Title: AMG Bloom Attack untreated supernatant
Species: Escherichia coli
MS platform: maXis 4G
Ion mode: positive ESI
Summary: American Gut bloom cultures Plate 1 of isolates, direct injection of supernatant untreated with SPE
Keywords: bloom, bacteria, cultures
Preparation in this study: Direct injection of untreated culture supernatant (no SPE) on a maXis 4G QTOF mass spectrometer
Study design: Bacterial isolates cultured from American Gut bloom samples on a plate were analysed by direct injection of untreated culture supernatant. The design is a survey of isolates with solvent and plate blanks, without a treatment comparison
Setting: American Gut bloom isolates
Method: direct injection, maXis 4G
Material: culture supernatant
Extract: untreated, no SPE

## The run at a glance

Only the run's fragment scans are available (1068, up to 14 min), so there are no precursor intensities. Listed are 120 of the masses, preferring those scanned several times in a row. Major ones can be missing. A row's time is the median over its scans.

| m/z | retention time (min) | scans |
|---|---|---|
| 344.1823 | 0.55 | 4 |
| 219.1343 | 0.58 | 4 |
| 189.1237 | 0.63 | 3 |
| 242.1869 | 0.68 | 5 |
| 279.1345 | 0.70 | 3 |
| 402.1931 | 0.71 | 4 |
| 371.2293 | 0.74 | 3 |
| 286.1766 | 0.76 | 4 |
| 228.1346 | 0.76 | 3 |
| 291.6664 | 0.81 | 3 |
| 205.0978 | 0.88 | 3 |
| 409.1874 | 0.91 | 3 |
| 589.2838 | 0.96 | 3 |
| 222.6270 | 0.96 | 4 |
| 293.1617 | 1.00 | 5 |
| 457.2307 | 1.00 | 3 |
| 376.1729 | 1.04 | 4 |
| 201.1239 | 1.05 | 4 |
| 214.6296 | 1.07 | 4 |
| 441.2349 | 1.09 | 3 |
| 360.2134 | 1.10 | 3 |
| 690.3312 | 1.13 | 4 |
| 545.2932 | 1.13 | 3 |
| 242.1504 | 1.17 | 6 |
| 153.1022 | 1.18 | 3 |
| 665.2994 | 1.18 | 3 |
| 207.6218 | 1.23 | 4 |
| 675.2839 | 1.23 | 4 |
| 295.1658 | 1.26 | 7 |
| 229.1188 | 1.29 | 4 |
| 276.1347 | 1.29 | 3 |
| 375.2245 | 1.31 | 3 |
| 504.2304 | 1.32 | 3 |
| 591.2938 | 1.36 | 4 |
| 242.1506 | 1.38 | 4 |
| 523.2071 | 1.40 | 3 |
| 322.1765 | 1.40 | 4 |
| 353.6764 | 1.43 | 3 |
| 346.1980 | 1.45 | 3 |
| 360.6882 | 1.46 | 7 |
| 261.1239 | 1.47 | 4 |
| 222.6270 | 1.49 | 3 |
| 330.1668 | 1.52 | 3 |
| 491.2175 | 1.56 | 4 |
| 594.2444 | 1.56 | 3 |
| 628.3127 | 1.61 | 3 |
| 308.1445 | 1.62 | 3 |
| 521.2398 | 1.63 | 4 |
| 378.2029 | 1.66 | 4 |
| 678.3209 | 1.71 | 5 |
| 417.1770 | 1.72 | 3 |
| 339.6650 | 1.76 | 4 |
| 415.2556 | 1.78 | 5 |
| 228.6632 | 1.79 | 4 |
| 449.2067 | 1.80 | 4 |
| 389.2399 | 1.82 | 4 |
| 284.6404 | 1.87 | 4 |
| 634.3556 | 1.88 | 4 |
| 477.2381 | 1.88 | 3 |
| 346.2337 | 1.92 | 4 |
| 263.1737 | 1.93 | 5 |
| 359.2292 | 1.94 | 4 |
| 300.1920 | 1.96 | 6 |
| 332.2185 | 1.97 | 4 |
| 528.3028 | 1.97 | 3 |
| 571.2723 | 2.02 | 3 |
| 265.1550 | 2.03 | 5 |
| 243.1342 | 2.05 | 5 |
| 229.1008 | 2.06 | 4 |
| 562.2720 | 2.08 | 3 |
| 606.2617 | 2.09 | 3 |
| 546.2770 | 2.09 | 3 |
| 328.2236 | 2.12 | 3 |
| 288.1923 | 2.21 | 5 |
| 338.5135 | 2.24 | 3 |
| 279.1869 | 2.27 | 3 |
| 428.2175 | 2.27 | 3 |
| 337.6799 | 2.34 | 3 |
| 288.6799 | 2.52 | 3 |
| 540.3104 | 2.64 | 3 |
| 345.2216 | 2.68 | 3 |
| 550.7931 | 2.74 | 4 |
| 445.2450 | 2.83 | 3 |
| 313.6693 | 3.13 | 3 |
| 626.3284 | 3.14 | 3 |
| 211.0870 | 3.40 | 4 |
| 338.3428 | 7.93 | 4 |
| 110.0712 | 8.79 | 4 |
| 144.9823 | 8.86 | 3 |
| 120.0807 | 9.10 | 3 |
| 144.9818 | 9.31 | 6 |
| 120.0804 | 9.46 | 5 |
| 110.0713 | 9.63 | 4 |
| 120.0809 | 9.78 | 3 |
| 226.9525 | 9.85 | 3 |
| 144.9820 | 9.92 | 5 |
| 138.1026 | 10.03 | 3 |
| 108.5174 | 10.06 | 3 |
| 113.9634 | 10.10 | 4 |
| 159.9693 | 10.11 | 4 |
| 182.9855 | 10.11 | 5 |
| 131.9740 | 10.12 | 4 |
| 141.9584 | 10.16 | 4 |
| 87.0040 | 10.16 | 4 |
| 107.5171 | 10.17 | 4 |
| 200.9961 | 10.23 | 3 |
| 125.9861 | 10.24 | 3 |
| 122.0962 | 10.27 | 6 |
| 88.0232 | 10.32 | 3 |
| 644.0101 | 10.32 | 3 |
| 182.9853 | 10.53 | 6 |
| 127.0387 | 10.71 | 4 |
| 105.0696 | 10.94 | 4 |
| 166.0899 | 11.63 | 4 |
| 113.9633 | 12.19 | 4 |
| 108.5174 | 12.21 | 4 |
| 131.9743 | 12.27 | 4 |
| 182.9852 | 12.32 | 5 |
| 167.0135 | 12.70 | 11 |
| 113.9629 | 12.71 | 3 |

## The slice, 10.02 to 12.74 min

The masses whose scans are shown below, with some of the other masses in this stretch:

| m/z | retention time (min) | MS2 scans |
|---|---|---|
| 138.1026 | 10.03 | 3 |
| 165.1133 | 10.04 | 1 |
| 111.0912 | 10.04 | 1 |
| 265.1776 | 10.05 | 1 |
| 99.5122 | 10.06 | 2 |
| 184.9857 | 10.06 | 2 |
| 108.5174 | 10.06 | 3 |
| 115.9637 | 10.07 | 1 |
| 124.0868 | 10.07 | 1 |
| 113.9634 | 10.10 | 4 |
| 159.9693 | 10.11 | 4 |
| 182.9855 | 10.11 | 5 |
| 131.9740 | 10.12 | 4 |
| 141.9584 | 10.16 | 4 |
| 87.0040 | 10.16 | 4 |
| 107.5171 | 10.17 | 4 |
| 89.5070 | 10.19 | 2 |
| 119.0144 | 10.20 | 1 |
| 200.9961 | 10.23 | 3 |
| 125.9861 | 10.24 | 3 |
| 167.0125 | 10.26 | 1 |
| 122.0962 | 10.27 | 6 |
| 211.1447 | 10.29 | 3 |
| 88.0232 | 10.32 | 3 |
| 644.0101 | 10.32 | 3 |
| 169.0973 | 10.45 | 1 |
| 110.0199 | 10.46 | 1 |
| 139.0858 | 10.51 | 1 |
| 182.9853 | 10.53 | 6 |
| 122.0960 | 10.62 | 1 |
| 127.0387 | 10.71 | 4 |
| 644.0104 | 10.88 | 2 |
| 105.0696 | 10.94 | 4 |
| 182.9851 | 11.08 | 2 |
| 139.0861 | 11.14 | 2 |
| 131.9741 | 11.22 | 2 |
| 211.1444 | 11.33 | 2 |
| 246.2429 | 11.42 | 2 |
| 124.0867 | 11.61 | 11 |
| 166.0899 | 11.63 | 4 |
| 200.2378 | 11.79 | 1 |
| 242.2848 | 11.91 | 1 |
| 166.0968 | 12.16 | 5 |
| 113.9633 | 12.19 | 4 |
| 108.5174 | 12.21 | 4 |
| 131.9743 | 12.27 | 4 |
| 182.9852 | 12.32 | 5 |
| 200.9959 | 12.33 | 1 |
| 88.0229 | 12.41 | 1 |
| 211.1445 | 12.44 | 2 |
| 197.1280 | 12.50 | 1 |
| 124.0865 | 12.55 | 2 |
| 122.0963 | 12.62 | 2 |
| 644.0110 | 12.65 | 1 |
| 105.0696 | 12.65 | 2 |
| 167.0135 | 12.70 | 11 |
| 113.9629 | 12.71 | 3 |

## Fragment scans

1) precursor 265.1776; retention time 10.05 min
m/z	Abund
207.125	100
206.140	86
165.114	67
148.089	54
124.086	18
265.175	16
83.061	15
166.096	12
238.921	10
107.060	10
Ion formula probably C12H21N6O+. This ion alone may not settle the call.
Peaks: 265.175 = precursor; 207.125 = C10H15N4O+; 206.140 = C10H16N5+; 166.096 = C6H10N6+•; 165.114 = C8H13N4+; 107.060 = C6H7N2+

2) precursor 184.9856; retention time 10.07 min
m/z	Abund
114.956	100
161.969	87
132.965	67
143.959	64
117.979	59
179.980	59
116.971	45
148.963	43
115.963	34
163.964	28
Reads as inorganic or metal-containing ion.

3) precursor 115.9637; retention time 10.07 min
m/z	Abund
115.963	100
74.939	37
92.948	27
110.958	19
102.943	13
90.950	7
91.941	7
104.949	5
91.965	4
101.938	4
Reads as inorganic or metal-containing ion.

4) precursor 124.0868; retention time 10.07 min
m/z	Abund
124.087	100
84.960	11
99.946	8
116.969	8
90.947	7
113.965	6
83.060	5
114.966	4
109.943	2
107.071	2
Reads as inorganic or metal-containing ion.

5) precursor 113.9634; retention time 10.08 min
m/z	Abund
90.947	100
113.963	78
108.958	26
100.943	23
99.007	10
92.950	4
Reads as inorganic or metal-containing ion.

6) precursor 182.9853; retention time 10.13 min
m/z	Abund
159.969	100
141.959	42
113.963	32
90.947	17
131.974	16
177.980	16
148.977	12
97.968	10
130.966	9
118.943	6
Reads as inorganic or metal-containing ion.

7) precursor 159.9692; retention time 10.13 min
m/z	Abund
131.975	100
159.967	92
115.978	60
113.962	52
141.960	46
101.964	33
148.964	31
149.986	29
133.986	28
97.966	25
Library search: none. No confident formula. Neutral losses: CO to 131.975, CO2 to 115.978.

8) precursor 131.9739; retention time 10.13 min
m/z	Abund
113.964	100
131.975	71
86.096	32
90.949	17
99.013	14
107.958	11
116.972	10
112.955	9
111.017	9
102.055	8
Probably not a sample metabolite as such: iron adduct ion, FeC2H6NO2+. This scan alone may not settle the call.

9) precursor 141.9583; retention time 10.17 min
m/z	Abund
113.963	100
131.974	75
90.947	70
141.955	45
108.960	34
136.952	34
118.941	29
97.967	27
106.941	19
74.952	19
Reads as inorganic or metal-containing ion.

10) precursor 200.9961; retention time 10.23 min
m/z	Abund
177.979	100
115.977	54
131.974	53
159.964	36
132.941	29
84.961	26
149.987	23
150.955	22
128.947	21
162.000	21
Reads as inorganic or metal-containing ion. This scan alone may not settle the call.

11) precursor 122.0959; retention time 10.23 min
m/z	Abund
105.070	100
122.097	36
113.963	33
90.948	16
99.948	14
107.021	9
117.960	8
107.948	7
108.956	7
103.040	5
Ion formula C8H12N+; adduct and structure open. Likely class: Benzene and substituted derivatives.
Peaks: 122.097 = precursor; 105.070 = C8H9+

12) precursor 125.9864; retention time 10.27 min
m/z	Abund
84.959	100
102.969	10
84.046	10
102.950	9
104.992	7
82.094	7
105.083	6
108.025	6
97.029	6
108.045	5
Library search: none. No confident formula.

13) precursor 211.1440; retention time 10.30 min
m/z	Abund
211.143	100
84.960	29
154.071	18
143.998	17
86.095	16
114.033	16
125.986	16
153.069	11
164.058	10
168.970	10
Ion formula C11H19N2O2+; adduct and structure open. This scan alone may not settle the call.

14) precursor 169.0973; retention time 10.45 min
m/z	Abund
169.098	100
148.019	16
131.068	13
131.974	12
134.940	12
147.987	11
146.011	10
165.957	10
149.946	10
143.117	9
Ion formula probably C8H13N2O2+. This scan alone may not settle the call.

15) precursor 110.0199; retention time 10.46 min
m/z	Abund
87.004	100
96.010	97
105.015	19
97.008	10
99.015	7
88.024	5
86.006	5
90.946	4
Reads as inorganic or metal-containing ion. This scan alone may not settle the call.

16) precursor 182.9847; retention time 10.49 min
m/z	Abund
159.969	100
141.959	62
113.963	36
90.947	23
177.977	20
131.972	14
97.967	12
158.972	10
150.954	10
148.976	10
Reads as inorganic or metal-containing ion.

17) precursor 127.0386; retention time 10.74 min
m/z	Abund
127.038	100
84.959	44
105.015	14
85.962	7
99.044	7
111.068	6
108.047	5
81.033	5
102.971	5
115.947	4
Ion formula probably C6H7O3+. This scan alone may not settle the call.

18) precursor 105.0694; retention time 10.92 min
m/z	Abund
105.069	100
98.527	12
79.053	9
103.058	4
Ion formula C8H9+; adduct and structure open.

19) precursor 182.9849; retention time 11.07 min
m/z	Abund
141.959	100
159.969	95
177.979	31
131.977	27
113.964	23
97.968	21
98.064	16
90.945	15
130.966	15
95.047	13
Reads as inorganic or metal-containing ion. This scan alone may not settle the call.

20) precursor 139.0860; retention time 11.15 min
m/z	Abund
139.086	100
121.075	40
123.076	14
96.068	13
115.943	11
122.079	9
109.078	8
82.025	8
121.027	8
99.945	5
Ion formula probably C7H11N2O+. This scan alone may not settle the call.

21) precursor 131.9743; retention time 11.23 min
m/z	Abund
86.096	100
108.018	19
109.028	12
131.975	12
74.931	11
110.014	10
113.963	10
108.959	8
Probably not a sample metabolite as such: iron adduct ion, FeC2H6NO2+. This scan alone may not settle the call.

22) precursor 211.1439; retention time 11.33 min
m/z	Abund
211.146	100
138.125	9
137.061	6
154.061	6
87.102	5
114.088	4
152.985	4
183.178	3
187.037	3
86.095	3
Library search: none. No confident formula.

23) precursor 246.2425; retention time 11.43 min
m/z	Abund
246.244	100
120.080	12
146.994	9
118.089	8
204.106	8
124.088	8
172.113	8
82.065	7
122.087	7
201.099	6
Ion formula C14H32NO2+; adduct and structure open. This scan alone may not settle the call.

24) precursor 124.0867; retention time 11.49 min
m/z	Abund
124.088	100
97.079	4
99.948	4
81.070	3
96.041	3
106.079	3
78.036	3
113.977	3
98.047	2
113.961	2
Ion formula C6H10N3+; adduct and structure open. This scan alone may not settle the call.

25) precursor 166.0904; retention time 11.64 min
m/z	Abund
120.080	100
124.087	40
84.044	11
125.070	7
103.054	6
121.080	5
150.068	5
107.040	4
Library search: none. No confident formula.

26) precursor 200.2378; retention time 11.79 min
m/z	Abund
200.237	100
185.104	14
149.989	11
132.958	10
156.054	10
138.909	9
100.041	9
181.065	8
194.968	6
Ion formula C13H30N+; adduct and structure open.

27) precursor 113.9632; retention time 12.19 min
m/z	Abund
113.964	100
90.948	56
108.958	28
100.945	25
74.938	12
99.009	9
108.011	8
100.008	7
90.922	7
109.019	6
Reads as inorganic or metal-containing ion.

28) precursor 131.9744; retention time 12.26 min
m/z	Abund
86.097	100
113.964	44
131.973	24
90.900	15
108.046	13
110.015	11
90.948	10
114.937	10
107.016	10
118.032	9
Probably not a sample metabolite as such: iron adduct ion, FeC2H6NO2+.

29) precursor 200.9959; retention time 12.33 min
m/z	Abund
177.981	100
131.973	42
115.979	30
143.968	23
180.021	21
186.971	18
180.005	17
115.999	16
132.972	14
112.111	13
Reads as inorganic or metal-containing ion. This scan alone may not settle the call.

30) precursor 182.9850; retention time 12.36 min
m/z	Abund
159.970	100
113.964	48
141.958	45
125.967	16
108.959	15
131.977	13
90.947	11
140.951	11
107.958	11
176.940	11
Reads as inorganic or metal-containing ion. This scan alone may not settle the call.

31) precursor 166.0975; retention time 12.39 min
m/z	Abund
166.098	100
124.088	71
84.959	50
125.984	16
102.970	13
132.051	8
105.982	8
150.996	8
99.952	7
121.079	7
Ion formula probably C8H12N3O+. This scan alone may not settle the call.

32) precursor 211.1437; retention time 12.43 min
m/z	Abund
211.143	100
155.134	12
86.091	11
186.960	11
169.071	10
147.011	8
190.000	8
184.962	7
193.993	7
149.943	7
Ion formula probably C11H19N2O2+. This scan alone may not settle the call.

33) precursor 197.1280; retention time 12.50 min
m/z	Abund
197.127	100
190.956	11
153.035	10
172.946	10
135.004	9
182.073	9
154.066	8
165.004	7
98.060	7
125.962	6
Ion formula probably C10H17N2O2+. This scan alone may not settle the call.

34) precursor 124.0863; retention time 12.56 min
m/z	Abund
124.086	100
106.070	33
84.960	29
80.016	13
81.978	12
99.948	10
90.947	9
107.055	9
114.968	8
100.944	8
Ion formula C6H10N3+; adduct and structure open. This scan alone may not settle the call.

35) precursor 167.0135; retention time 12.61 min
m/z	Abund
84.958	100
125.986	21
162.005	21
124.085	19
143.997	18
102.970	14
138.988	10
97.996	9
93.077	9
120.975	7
Probably not a sample metabolite as such: manganese adduct ion, MnC6H10NO+.

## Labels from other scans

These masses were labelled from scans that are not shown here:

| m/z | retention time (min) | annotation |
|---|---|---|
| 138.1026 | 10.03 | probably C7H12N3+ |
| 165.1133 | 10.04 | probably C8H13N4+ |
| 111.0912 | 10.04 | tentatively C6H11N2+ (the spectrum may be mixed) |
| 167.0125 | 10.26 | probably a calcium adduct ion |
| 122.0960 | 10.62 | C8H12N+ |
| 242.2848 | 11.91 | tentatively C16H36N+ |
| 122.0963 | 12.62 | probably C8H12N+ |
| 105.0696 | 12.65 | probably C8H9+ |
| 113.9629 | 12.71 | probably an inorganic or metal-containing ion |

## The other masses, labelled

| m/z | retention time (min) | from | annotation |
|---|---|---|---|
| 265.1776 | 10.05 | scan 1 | tentatively C12H21N6O+ |
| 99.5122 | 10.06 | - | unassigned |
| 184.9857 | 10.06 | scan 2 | probably an inorganic or metal-containing ion |
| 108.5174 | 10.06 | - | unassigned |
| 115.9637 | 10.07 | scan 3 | probably an inorganic or metal-containing ion |
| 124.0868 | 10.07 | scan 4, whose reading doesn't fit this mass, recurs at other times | unassigned (perhaps background, or a peak's tail) |
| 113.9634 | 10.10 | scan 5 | probably an inorganic or metal-containing ion |
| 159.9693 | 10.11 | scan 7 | unassigned |
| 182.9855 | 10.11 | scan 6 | probably an inorganic or metal-containing ion |
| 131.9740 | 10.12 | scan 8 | probably an iron adduct ion |
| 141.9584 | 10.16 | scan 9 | probably an inorganic or metal-containing ion |
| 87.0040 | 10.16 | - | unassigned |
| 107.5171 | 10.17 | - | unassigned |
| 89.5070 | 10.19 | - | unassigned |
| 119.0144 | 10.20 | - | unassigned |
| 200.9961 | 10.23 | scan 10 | probably an inorganic or metal-containing ion |
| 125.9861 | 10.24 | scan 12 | unassigned |
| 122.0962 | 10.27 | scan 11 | C8H12N+ |
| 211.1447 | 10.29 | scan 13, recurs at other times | probably C11H19N2O2+ (perhaps background, or a peak's tail) |
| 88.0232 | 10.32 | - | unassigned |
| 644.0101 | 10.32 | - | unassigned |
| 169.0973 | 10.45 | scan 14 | tentatively C8H13N2O2+ |
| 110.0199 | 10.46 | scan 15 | probably an inorganic or metal-containing ion |
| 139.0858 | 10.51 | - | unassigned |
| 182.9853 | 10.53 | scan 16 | probably an inorganic or metal-containing ion |
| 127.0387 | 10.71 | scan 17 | tentatively C6H7O3+ |
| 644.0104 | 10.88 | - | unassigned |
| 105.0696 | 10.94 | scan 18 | probably C8H9+ |
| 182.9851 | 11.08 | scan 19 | probably an inorganic or metal-containing ion |
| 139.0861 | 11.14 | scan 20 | tentatively C7H11N2O+ |
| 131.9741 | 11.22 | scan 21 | probably an iron adduct ion |
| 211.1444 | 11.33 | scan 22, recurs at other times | unassigned (perhaps background, or a peak's tail) |
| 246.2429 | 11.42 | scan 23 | probably C14H32NO2+ |
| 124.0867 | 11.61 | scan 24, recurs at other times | probably C6H10N3+ (perhaps background, or a peak's tail) |
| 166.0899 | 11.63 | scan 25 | unassigned |
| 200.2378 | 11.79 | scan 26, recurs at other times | probably C13H30N+ (perhaps background, or a peak's tail) |
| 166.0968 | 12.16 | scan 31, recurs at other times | tentatively C8H12N3O+ (perhaps background, or a peak's tail) |
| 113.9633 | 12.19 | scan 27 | probably an inorganic or metal-containing ion |
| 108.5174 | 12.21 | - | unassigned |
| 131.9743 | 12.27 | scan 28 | probably an iron adduct ion |
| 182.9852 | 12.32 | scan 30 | probably an inorganic or metal-containing ion |
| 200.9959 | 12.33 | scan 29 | probably an inorganic or metal-containing ion |
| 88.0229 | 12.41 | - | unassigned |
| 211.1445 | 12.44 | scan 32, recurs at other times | tentatively C11H19N2O2+ (perhaps background, or a peak's tail) |
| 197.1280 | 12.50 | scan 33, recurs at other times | tentatively C10H17N2O2+ (perhaps background, or a peak's tail) |
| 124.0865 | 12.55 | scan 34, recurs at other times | probably C6H10N3+ (perhaps background, or a peak's tail) |
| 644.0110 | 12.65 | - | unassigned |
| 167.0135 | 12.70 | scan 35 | probably a manganese adduct ion |